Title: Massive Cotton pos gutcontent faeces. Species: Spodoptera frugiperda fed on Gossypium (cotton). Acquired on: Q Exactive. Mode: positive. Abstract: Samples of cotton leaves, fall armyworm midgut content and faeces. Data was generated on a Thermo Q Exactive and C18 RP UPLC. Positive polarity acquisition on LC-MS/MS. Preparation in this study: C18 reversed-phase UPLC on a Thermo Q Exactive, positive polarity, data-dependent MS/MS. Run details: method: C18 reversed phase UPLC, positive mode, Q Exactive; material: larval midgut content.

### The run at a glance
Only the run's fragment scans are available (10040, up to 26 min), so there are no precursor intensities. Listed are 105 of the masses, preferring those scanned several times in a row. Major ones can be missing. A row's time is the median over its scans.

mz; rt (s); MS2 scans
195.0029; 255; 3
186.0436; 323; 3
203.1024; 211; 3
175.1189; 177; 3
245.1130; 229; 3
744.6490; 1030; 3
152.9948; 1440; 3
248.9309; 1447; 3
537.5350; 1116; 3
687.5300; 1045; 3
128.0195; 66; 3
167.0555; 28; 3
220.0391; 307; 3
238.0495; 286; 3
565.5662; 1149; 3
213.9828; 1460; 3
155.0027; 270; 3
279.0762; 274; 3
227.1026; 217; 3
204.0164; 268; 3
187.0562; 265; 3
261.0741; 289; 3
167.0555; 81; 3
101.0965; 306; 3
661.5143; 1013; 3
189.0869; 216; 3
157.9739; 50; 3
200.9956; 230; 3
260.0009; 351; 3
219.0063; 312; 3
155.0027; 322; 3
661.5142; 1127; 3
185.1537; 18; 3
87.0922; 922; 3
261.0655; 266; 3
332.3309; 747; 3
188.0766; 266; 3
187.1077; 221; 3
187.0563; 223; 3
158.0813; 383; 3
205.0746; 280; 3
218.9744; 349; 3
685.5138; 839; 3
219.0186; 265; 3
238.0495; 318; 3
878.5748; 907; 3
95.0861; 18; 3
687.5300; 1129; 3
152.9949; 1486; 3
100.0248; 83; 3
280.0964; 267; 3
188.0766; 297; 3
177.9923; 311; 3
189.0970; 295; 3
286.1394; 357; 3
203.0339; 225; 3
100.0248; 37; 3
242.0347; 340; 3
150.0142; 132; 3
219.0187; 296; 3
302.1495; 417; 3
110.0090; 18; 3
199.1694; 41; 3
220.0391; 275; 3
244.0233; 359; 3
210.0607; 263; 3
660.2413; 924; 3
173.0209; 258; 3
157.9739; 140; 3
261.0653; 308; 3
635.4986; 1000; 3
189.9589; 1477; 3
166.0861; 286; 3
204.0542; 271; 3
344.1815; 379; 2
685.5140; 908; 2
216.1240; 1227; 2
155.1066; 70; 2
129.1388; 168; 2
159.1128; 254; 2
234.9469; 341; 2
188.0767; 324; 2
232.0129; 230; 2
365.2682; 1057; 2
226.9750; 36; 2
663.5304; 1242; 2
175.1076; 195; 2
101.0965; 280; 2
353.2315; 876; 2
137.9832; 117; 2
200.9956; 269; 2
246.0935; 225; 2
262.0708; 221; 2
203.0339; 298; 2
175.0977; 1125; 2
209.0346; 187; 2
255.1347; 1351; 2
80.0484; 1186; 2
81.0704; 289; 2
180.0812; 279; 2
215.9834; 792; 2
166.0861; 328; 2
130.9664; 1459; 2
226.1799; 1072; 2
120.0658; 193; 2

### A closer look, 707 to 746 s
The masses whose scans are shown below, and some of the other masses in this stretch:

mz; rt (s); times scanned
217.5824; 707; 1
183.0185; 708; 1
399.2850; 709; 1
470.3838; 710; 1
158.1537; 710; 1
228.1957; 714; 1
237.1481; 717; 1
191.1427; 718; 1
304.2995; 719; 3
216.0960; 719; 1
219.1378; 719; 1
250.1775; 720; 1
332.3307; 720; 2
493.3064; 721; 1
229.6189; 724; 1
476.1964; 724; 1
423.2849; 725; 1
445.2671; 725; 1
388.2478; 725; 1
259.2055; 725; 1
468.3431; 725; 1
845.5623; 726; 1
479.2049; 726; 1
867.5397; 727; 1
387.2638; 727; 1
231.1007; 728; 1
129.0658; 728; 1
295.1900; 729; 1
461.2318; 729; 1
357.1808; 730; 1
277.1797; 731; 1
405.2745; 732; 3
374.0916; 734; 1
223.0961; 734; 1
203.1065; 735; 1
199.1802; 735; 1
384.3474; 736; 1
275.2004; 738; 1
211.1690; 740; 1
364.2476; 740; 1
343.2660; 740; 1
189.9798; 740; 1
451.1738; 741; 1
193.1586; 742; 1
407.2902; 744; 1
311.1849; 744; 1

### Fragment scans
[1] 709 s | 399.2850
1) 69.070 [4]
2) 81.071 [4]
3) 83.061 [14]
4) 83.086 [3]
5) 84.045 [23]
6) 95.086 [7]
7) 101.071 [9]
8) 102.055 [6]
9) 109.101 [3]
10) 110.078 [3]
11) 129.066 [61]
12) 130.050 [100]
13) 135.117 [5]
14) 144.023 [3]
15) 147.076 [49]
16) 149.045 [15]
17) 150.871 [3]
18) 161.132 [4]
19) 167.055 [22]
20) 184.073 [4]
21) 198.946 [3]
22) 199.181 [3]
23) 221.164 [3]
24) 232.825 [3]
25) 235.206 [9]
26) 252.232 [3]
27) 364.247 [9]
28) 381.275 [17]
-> Ion C21H39N2O5+, likely [M+H]+ of C21H38N2O5; structure open.
Annotated peaks:
- 381.275 C21H37N2O4+ loss of H2O
- 235.206 C16H27O+ loss of C5H12N2O4
- 149.045 C5H9O5+
- 147.076 C5H11N2O3+
- 135.117 C10H15+
- 130.050 C5H8NO3+
- 129.066 C5H9N2O2+
- 102.055 C4H8NO2+
- 101.071 C4H9N2O+
- 95.086 C7H11+
- 84.045 C4H6NO+
- 83.061 C4H7N2+
- 81.071 C6H9+

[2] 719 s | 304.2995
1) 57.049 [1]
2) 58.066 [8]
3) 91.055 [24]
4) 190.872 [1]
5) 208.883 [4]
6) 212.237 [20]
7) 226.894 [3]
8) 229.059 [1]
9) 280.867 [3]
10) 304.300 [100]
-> [M]+ of C21H38N: Benzododecinium, CCCCCCCCCCCC[N+](C)(C)Cc1ccccc1, or an isomer much like it.
Annotated peaks:
- 304.300 C21H38N+ precursor
- 212.237 C14H30N+ loss of C7H8
- 91.055 C7H7+
- 58.066 C3H8N+

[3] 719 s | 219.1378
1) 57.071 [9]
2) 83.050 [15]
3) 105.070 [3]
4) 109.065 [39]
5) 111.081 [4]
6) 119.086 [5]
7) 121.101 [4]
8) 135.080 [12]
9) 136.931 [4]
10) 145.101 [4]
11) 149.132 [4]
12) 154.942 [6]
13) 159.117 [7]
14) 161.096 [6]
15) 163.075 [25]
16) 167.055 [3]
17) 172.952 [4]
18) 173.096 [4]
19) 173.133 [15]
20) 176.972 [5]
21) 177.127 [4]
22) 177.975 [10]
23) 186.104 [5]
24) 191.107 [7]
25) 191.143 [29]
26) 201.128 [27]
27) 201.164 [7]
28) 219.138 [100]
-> The ion is C14H19O2+.
Annotated peaks:
- 219.138 C14H19O2+ precursor
- 201.128 C14H17O+ loss of H2O
- 191.143 C13H19O+ loss of CO
- 191.107 C12H15O2+ loss of C2H4
- 186.104 C13H14O+•
- 177.127 C12H17O+ loss of C2H2O
- 173.133 C13H17+ loss of CH2O2
- 173.096 C12H13O+ loss of C2H6O
- 163.075 C10H11O2+ loss of C4H8
- 161.096 C11H13O+ loss of C3H6O
- 159.117 C12H15+ loss of C2H4O2
- 149.132 C11H17+ loss of C3H2O2
- 145.101 C11H13+ loss of C3H6O2
- 135.080 C9H11O+ loss of C5H8O
- 121.101 C9H13+ loss of C5H6O2
- 119.086 C9H11+ loss of C5H8O2
- 111.081 C7H11O+ loss of C7H8O
- 109.065 C7H9O+ loss of C7H10O
- 105.070 C8H9+ loss of C6H10O2
- 83.050 C5H7O+ loss of C9H12O
- 57.071 C4H9+ loss of C10H10O2

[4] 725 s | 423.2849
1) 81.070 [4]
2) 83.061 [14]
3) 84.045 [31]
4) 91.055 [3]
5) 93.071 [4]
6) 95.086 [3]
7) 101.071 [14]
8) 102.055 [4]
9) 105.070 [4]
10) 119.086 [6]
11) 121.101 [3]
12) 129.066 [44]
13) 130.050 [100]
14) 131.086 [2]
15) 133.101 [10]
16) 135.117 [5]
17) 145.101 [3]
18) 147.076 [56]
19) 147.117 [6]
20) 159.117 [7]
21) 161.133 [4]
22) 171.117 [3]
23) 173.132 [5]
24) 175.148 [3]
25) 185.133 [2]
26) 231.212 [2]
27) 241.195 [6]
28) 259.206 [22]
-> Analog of FA 18:3 amide of glutamine; mass difference +15.9949, +O. (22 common, 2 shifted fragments) Formula C23H38N2O5, [M+H]+. Likely change: an extra oxygen (hydroxylated or oxidized form). The formula is firmer than the structure.
Annotated peaks:
- 259.206 C18H27O+ loss of C5H12N2O4
- 175.148 C13H19+
- 173.132 C13H17+
- 159.117 C12H15+
- 147.117 C11H15+
- 147.076 C5H11N2O3+
- 145.101 C11H13+
- 135.117 C10H15+
- 133.101 C10H13+
- 131.086 C10H11+
- 130.050 C5H8NO3+
- 129.066 C5H9N2O2+
- 121.101 C9H13+
- 119.086 C9H11+
- 105.070 C8H9+
- 102.055 C4H8NO2+
- 101.071 C4H9N2O+
- 95.086 C7H11+
- 93.071 C7H9+
- 91.055 C7H7+
- 84.045 C4H6NO+
- 83.061 C4H7N2+
- 81.070 C6H9+

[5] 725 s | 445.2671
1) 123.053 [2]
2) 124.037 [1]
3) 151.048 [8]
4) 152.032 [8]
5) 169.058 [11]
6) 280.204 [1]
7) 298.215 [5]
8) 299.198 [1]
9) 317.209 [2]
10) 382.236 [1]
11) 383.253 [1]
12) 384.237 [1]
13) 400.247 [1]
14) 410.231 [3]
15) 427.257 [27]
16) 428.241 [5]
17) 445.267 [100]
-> Elutes with scan 4, and together they fit one molecule, C23H38N2O5, as [M+H]+ there and [M+Na]+ here. So this ion is probably C23H38N2NaO5+.
Annotated peaks:
- 445.267 C23H38N2NaO5+ precursor
- 428.241 C23H35NNaO5+ loss of NH3
- 427.257 C23H36N2NaO4+ loss of H2O
- 298.215 C18H29NNaO+ loss of C5H9NO4
- 169.058 C5H10N2NaO3+
- 152.032 C5H7NNaO3+
- 151.048 C5H8N2NaO2+
- 123.053 C4H8N2NaO+

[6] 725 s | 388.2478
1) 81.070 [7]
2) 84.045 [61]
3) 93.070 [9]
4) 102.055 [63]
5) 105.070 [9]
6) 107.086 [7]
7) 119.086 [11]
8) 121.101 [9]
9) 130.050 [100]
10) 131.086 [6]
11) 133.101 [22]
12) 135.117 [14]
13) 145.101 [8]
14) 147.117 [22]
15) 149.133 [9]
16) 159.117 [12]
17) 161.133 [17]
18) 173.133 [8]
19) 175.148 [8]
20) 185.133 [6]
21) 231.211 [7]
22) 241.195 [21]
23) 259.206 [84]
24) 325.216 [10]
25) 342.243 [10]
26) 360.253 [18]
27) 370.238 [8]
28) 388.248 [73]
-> The ion is C23H34NO4+.
Annotated peaks:
- 388.248 C23H34NO4+ precursor
- 370.238 C23H32NO3+ loss of H2O
- 360.253 C22H34NO3+ loss of CO
- 342.243 C22H32NO2+ loss of CH2O2
- 325.216 C22H29O2+ loss of CH5NO2
- 259.206 C18H27O+ loss of C5H7NO3
- 241.195 C18H25+ loss of C5H9NO4
- 231.211 C17H27+ loss of C6H7NO4
- 185.133 C14H17+
- 175.148 C13H19+
- 173.133 C13H17+
- 161.133 C12H17+
- 159.117 C12H15+
- 149.133 C11H17+
- 147.117 C11H15+
- 145.101 C11H13+
- 135.117 C10H15+
- 133.101 C10H13+
- 131.086 C10H11+
- 130.050 C5H8NO3+
- 121.101 C9H13+
- 119.086 C9H11+
- 107.086 C8H11+
- 105.070 C8H9+
- 102.055 C4H8NO2+
- 93.070 C7H9+
- 84.045 C4H6NO+
- 81.070 C6H9+

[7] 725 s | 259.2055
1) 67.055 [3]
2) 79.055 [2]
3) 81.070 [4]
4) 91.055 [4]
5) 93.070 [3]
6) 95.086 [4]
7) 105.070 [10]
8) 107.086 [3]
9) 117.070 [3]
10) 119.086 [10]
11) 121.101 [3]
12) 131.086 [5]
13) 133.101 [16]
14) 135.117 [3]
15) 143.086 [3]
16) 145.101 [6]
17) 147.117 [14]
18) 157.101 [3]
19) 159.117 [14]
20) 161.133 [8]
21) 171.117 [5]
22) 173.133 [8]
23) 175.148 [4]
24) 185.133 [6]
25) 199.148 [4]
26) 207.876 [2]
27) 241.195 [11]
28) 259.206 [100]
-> The ion is C18H27O+.
Annotated peaks:
- 259.206 C18H27O+ precursor
- 241.195 C18H25+ loss of H2O
- 199.148 C15H19+ loss of C3H8O
- 185.133 C14H17+ loss of C4H10O
- 175.148 C13H19+ loss of C5H8O
- 173.133 C13H17+ loss of C5H10O
- 171.117 C13H15+ loss of C5H12O
- 161.133 C12H17+ loss of C6H10O
- 159.117 C12H15+ loss of C6H12O
- 157.101 C12H13+ loss of C6H14O
- 147.117 C11H15+ loss of C7H12O
- 145.101 C11H13+ loss of C7H14O
- 143.086 C11H11+ loss of C7H16O
- 135.117 C10H15+ loss of C8H12O
- 133.101 C10H13+ loss of C8H14O
- 131.086 C10H11+ loss of C8H16O
- 121.101 C9H13+ loss of C9H14O
- 119.086 C9H11+ loss of C9H16O
- 117.070 C9H9+ loss of C9H18O
- 107.086 C8H11+ loss of C10H16O
- 105.070 C8H9+ loss of C10H18O
- 95.086 C7H11+ loss of C11H16O
- 93.070 C7H9+ loss of C11H18O
- 91.055 C7H7+ loss of C11H20O
- 81.070 C6H9+ loss of C12H18O
- 79.055 C6H7+ loss of C12H20O
- 67.055 C5H7+ loss of C13H20O

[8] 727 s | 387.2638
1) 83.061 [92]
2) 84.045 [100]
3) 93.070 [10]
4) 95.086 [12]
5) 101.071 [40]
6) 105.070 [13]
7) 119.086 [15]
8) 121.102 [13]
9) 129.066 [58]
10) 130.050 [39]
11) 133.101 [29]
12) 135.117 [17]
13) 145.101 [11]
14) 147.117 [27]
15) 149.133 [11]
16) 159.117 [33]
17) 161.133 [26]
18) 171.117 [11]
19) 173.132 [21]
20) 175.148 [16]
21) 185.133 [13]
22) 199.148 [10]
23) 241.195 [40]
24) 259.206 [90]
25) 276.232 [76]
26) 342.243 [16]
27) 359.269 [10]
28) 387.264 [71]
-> Appears at about the same time as scan 4, and together they fit one molecule, C23H38N2O5, as [M+H]+ there and [M+H-2H2O]+ here. So this ion is probably C23H35N2O3+.
Annotated peaks:
- 387.264 C23H35N2O3+ precursor
- 359.269 C22H35N2O2+ loss of CO
- 342.243 C22H32NO2+ loss of CH3NO
- 276.232 C18H30NO+ loss of C5H5NO2
- 259.206 C18H27O+ loss of C5H8N2O2
- 241.195 C18H25+ loss of C5H10N2O3
- 199.148 C15H19+ loss of C8H16N2O3
- 185.133 C14H17+
- 175.148 C13H19+
- 173.132 C13H17+
- 171.117 C13H15+
- 161.133 C12H17+
- 159.117 C12H15+
- 149.133 C11H17+
- 147.117 C11H15+
- 145.101 C11H13+
- 135.117 C10H15+
- 133.101 C10H13+
- 130.050 C5H8NO3+
- 129.066 C5H9N2O2+
- 121.102 C9H13+
- 119.086 C9H11+
- 105.070 C8H9+
- 101.071 C4H9N2O+
- 95.086 C7H11+
- 93.070 C7H9+
- 84.045 C4H6NO+
- 83.061 C4H7N2+

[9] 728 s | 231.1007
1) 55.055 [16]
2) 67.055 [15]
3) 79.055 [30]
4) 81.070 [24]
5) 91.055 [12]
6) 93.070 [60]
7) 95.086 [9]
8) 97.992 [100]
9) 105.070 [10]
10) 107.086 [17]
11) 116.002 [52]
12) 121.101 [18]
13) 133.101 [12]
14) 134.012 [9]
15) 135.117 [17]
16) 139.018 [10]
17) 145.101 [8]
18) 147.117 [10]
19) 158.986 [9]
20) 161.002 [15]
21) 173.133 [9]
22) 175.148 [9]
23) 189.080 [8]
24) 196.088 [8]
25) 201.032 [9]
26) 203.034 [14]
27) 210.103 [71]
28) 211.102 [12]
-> Low-mass fragments fit 147.117 C11H15+, 135.117 C10H15+, 133.101 C10H13+, 121.101 C9H13+, 107.086 C8H11+, 105.070 C8H9+, 95.086 C7H11+, 93.070 C7H9+, 91.055 C7H7+, 81.070 C6H9+, 79.055 C6H7+, 67.055 C5H7+, 55.055 C4H7+. Formula: undetermined. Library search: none.

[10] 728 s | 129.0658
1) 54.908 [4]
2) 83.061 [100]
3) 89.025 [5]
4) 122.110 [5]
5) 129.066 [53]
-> Ion C5H9N2O2+, likely [M+H]+ of C5H8N2O2; structure open.
Annotated peaks:
- 129.066 C5H9N2O2+ precursor
- 83.061 C4H7N2+ loss of CH2O2

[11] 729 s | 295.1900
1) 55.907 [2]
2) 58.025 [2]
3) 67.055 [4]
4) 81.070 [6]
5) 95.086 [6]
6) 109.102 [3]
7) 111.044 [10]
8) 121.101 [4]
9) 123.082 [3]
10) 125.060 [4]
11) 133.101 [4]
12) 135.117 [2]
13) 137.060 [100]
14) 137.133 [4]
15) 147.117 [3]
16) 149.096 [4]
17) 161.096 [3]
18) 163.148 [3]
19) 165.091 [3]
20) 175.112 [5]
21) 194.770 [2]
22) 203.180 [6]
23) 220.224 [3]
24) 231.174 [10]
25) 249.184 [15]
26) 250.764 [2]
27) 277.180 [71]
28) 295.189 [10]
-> Ion C17H27O4+, likely [M+H]+ of C17H26O4; structure open.
Annotated peaks:
- 295.189 C17H27O4+ precursor
- 277.180 C17H25O3+ loss of H2O
- 231.174 C16H23O+ loss of CH2O2 + H2O
- 203.180 C15H23+ loss of C2H4O4
- 175.112 C12H15O+ loss of C5H12O3
- 137.060 C8H9O2+ loss of C9H18O2
- 125.060 C7H9O2+ loss of C10H18O2
- 121.101 C9H13+ loss of C8H14O4
- 111.044 C6H7O2+ loss of C11H20O2
- 95.086 C7H11+
- 81.070 C6H9+

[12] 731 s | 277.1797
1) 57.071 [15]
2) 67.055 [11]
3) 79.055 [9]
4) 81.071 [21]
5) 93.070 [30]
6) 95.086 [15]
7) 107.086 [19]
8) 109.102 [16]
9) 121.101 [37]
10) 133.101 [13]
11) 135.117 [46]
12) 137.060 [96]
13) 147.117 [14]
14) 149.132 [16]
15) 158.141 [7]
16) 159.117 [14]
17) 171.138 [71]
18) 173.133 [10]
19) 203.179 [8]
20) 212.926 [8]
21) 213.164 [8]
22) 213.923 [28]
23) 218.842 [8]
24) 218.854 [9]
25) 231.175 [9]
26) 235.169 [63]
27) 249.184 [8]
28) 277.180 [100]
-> Appears at about the same time as scan 11, and together they fit one molecule, C17H26O4, as [M+H]+ there and [M+H-H2O]+ here. That would make the ion C17H25O3+.
Annotated peaks:
- 277.180 C17H25O3+ precursor
- 235.169 C15H23O2+ loss of C2H2O
- 231.175 C16H23O+ loss of CH2O2
- 213.164 C16H21+ loss of CH2O2 + H2O
- 203.179 C15H23+ loss of C2H2O3
- 173.133 C13H17+ loss of C4H8O3
- 171.138 C10H19O2+ loss of C7H6O
- 159.117 C12H15+ loss of C5H10O3
- 149.132 C11H17+ loss of C6H8O3
- 147.117 C11H15+ loss of C6H10O3
- 137.060 C8H9O2+ loss of C9H16O
- 135.117 C10H15+ loss of C7H10O3
- 133.101 C10H13+ loss of C7H12O3
- 121.101 C9H13+ loss of C8H12O3
- 109.102 C8H13+ loss of C9H12O3
- 107.086 C8H11+ loss of C9H14O3
- 95.086 C7H11+ loss of C10H14O3
- 93.070 C7H9+ loss of C10H16O3
- 81.071 C6H9+ loss of C11H16O3
- 79.055 C6H7+ loss of C11H18O3
- 67.055 C5H7+
- 57.071 C4H9+

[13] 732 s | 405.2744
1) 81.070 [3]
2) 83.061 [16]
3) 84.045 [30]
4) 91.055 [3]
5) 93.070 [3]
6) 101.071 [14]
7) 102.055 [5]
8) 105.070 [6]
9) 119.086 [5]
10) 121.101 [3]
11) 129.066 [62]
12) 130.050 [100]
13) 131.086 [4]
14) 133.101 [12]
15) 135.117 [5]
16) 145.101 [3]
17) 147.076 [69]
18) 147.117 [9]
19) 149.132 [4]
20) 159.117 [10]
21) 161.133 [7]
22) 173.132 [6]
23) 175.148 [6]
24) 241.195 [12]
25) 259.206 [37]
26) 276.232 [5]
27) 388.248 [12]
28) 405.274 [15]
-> Level 3: related to FA 20:3 amide of glutamine, with -C2H6 (-30.0470 Da). 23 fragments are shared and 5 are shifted. Formula C23H36N2O4, [M+H]+. Treat the relationship as a lead only.
Annotated peaks:
- 405.274 C23H37N2O4+ precursor
- 276.232 C18H30NO+ loss of C5H7NO3
- 259.206 C18H27O+ loss of C5H10N2O3
- 241.195 C18H25+ loss of C5H12N2O4
- 175.148 C13H19+
- 173.132 C13H17+
- 161.133 C12H17+
- 159.117 C12H15+
- 149.132 C11H17+
- 147.117 C11H15+
- 147.076 C5H11N2O3+
- 145.101 C11H13+
- 135.117 C10H15+
- 133.101 C10H13+
- 131.086 C10H11+
- 130.050 C5H8NO3+
- 129.066 C5H9N2O2+
- 121.101 C9H13+
- 119.086 C9H11+
- 105.070 C8H9+
- 102.055 C4H8NO2+
- 101.071 C4H9N2O+
- 93.070 C7H9+
- 91.055 C7H7+
- 84.045 C4H6NO+
- 83.061 C4H7N2+
- 81.070 C6H9+

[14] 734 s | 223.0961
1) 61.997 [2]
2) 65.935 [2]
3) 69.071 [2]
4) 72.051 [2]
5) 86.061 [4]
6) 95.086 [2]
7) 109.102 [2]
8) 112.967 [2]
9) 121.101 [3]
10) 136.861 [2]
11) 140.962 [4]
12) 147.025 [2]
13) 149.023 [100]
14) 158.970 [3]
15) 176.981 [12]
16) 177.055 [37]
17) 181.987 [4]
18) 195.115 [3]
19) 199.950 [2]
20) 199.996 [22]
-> [M+H]+ of C12H14O4: Diethyl phthalate, CCOC(=O)c1ccccc1C(=O)OCC, or an isomer much like it. Class: Benzene and substituted derivatives.
Annotated peaks:
- 177.055 C10H9O3+ loss of C2H6O
- 149.023 C8H5O3+ loss of C4H10O
Ranked candidates for C12H14O4 [M+H]+:
- Diethyl phthalate, CCOC(=O)c1ccccc1C(=O)OCC 0.48
- other 0.52

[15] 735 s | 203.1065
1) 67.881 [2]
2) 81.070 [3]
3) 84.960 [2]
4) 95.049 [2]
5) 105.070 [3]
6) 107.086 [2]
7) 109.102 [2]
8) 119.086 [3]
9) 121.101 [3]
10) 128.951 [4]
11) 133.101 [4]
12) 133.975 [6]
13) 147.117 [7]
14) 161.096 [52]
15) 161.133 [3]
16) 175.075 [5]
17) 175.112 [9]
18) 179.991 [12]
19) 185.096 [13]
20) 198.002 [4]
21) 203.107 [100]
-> The ion is C13H15O2+.
Annotated peaks:
- 203.107 C13H15O2+ precursor
- 185.096 C13H13O+ loss of H2O
- 175.112 C12H15O+ loss of CO
- 175.075 C11H11O2+ loss of C2H4
- 161.096 C11H13O+ loss of C2H2O
- 147.117 C11H15+ loss of C2O2
- 133.101 C10H13+ loss of C3H2O2
- 121.101 C9H13+ loss of C4H2O2
- 119.086 C9H11+ loss of C4H4O2
- 105.070 C8H9+ loss of C5H6O2
- 95.049 C6H7O+ loss of C7H8O
- 81.070 C6H9+ loss of C7H6O2

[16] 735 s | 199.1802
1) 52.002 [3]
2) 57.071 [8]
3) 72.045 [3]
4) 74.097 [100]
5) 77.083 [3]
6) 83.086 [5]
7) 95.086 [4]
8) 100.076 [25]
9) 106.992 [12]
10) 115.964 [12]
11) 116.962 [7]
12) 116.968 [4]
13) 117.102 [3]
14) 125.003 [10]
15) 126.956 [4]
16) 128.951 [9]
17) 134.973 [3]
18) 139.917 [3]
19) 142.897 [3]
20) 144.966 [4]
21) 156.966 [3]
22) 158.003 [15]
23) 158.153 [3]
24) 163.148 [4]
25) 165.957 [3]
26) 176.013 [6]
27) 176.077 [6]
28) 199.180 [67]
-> Ion C11H23N2O+, likely [M+H]+ of C11H22N2O; structure open.
Annotated peaks:
- 199.180 C11H23N2O+ precursor
- 100.076 C5H10NO+ loss of C6H13N
- 95.086 C7H11+ loss of C4H12N2O
- 83.086 C6H11+ loss of C5H12N2O
- 74.097 C4H12N+ loss of C7H11NO
- 57.071 C4H9+ loss of C7H14N2O
Ranked candidates for C11H22N2O [M+H]+:
- 3-cyclohexyl-1,1-diethylurea, CCN(CC)C(=O)NC1CCCCC1 0.32
- other 0.68

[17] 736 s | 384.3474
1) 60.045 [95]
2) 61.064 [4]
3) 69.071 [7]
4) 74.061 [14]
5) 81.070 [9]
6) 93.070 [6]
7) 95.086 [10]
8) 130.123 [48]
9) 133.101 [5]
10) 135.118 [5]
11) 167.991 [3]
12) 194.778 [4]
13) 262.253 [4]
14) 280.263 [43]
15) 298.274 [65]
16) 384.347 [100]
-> The ion is C23H46NO3+.
Annotated peaks:
- 384.347 C23H46NO3+ precursor
- 298.274 C18H36NO2+ loss of C5H10O
- 280.263 C18H34NO+ loss of C5H12O2
- 135.118 C10H15+
- 133.101 C10H13+
- 130.123 C7H16NO+
- 95.086 C7H11+
- 93.070 C7H9+
- 81.070 C6H9+
- 74.061 C3H8NO+
- 69.071 C5H9+
- 60.045 C2H6NO+

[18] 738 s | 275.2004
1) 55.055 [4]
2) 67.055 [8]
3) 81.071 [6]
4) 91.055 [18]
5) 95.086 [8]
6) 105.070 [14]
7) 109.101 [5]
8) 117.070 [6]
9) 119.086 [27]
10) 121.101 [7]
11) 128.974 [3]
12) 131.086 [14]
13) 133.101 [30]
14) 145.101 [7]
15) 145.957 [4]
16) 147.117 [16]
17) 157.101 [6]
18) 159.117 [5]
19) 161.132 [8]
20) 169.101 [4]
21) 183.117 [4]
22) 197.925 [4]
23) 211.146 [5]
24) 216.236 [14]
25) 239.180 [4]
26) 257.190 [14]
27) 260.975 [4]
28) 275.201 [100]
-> The ion is C18H27O2+. Class: Fatty Acyls.
Annotated peaks:
- 275.201 C18H27O2+ precursor
- 257.190 C18H25O+ loss of H2O
- 239.180 C18H23+ loss of 2 H2O
- 161.132 C12H17+ loss of C6H10O2
- 159.117 C12H15+ loss of C6H12O2
- 157.101 C12H13+ loss of C6H14O2
- 147.117 C11H15+ loss of C7H12O2
- 145.101 C11H13+ loss of C7H14O2
- 133.101 C10H13+ loss of C8H14O2
- 131.086 C10H11+ loss of C8H16O2
- 121.101 C9H13+ loss of C9H14O2
- 119.086 C9H11+ loss of C9H16O2
- 117.070 C9H9+ loss of C9H18O2
- 109.101 C8H13+ loss of C10H14O2
- 105.070 C8H9+ loss of C10H18O2
- 95.086 C7H11+ loss of C11H16O2
- 91.055 C7H7+ loss of C11H20O2
- 81.071 C6H9+ loss of C12H18O2
- 67.055 C5H7+
- 55.055 C4H7+

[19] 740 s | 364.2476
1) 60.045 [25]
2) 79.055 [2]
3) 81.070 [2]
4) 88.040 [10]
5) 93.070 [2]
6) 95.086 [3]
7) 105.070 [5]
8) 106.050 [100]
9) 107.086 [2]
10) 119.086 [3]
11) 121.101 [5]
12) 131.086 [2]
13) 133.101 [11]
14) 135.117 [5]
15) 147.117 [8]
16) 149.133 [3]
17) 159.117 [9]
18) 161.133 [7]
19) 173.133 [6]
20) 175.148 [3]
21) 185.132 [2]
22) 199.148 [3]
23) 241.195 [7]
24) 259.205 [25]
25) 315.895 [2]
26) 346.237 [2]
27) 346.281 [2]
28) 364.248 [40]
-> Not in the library, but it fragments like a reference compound (CCCCCCCCCCCC(=O)NC(CO)C(=O)O) offset by +76.0313 = +C6H4. (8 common, 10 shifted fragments) Likely C21H33NO4, observed as [M+H]+. The formula is firmer than the structure.
Annotated peaks:
- 364.248 C21H34NO4+ precursor
- 346.237 C21H32NO3+ loss of H2O
- 259.205 C18H27O+ loss of C3H7NO3
- 199.148 C15H19+ loss of C6H15NO4
- 173.133 C13H17+ loss of C8H17NO4
- 161.133 C12H17+
- 159.117 C12H15+
- 147.117 C11H15+
- 135.117 C10H15+
- 133.101 C10H13+
- 131.086 C10H11+
- 121.101 C9H13+
- 119.086 C9H11+
- 107.086 C8H11+
- 106.050 C3H8NO3+
- 105.070 C8H9+
- 95.086 C7H11+
- 93.070 C7H9+
- 88.040 C3H6NO2+
- 81.070 C6H9+
- 79.055 C6H7+
- 60.045 C2H6NO+

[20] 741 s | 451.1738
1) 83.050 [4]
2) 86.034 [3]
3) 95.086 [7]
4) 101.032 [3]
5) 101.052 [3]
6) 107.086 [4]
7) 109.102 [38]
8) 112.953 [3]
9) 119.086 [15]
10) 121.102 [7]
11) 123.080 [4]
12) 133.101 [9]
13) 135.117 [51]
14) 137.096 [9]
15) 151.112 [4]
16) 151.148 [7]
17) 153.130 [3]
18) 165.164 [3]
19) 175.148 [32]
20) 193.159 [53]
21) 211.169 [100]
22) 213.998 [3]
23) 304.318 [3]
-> Candidate ion formulas, none certain: C26H27O7+ 0.51; C18H31N2O9S+ 0.11. Assuming C26H27O7+: peaks explained: 175.148 C13H19+, 151.148 C11H19+, 137.096 C9H13O+, 135.117 C10H15+, 133.101 C10H13+, 123.080 C8H11O+, 121.102 C9H13+, 119.086 C9H11+, 109.102 C8H13+, 107.086 C8H11+, 95.086 C7H11+, 83.050 C5H7O+. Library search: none.

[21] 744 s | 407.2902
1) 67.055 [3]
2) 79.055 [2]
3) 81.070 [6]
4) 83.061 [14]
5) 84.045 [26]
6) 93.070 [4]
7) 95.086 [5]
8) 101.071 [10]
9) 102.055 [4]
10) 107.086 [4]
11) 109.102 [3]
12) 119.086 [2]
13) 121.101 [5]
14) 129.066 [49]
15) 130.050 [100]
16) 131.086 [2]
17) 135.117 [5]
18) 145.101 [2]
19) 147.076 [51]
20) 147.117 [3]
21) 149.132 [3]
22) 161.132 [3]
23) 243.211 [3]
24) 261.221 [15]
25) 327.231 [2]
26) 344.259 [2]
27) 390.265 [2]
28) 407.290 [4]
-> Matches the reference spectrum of FA 18:3 amide of glutamine: C23H38N2O4, ion [M+H]+.
Annotated peaks:
- 407.290 C23H39N2O4+ precursor
- 261.221 C18H29O+ loss of C5H10N2O3
- 243.211 C18H27+ loss of C5H12N2O4
- 149.132 C11H17+
- 147.117 C11H15+
- 147.076 C5H11N2O3+
- 145.101 C11H13+
- 135.117 C10H15+
- 131.086 C10H11+
- 130.050 C5H8NO3+
- 129.066 C5H9N2O2+
- 121.101 C9H13+
- 119.086 C9H11+
- 109.102 C8H13+
- 107.086 C8H11+
- 102.055 C4H8NO2+
- 101.071 C4H9N2O+
- 95.086 C7H11+
- 93.070 C7H9+
- 84.045 C4H6NO+
- 83.061 C4H7N2+
- 81.070 C6H9+
- 79.055 C6H7+

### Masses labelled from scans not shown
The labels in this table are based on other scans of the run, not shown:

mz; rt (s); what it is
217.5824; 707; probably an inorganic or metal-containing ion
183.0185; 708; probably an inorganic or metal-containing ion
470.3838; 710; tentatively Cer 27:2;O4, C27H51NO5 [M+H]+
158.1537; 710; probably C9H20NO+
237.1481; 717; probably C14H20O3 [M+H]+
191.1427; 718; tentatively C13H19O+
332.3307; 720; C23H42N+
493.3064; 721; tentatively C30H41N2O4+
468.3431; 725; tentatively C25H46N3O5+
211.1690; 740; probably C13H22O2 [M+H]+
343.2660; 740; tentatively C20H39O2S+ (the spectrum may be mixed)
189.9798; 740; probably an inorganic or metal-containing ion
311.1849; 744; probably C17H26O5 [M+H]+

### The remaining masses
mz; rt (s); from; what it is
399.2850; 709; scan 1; probably C21H38N2O5 [M+H]+
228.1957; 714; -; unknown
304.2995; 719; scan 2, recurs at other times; Benzododecinium or an isomer, C21H38N [M]+, usually a lab contaminant (perhaps background, or a peak's tail)
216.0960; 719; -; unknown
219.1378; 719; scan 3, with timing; probably [M+H-H2O]+ of the molecule that gives 237.1481 (C14H20O3)
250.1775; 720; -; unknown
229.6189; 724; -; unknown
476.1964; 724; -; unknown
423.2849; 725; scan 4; probably C23H38N2O5 [M+H]+
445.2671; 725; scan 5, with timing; probably [M+Na]+ of the molecule that gives 423.2849 (C23H38N2O5)
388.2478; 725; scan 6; C23H34NO4+
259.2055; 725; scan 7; C18H27O+
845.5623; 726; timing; probably [2M+H]+ of the molecule that gives 423.2849 (C23H38N2O5)
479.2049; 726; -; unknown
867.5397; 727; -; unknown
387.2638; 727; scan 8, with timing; probably [M+H-2H2O]+ of the molecule that gives 423.2849 (C23H38N2O5)
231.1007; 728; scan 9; unknown
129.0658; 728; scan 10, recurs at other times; probably C5H8N2O2 [M+H]+ (perhaps background, or a peak's tail)
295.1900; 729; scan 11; probably C17H26O4 [M+H]+
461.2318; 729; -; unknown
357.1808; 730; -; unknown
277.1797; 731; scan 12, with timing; probably [M+H-H2O]+ of the molecule that gives 295.1900 (C17H26O4)
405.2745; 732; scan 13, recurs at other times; probably C23H36N2O4 [M+H]+ (perhaps background, or a peak's tail)
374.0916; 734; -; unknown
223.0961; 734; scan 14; Diethyl phthalate or an isomer, C12H14O4 [M+H]+, usually a lab contaminant
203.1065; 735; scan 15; C13H15O2+
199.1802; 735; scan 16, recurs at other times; probably C11H22N2O [M+H]+ (perhaps background, or a peak's tail)
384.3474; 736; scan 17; C23H46NO3+
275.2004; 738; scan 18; C18H27O2+
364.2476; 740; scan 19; probably C21H33NO4 [M+H]+
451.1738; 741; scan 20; unknown
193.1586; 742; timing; probably [M+H-H2O]+ of the molecule that gives 211.1690 (C13H22O2)
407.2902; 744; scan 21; putatively FA 18:3 amide of glutamine, C23H38N2O4 [M+H]+

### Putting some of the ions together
- At 717 s, 2 masses probably come from one molecule, C14H20O3: 237.1481 [M+H]+ and 219.1378 [M+H-H2O]+.
- At 725 s, 4 masses probably come from one molecule, C23H38N2O5: 423.2849 [M+H]+, 445.2671 [M+Na]+, 387.2638 [M+H-2H2O]+ and 845.5623 [2M+H]+.
- At 729 s, 2 masses probably come from one molecule, C17H26O4: 295.1900 [M+H]+ and 277.1797 [M+H-H2O]+.
- At 740 s, 2 masses probably come from one molecule, C13H22O2: 211.1690 [M+H]+ and 193.1586 [M+H-H2O]+.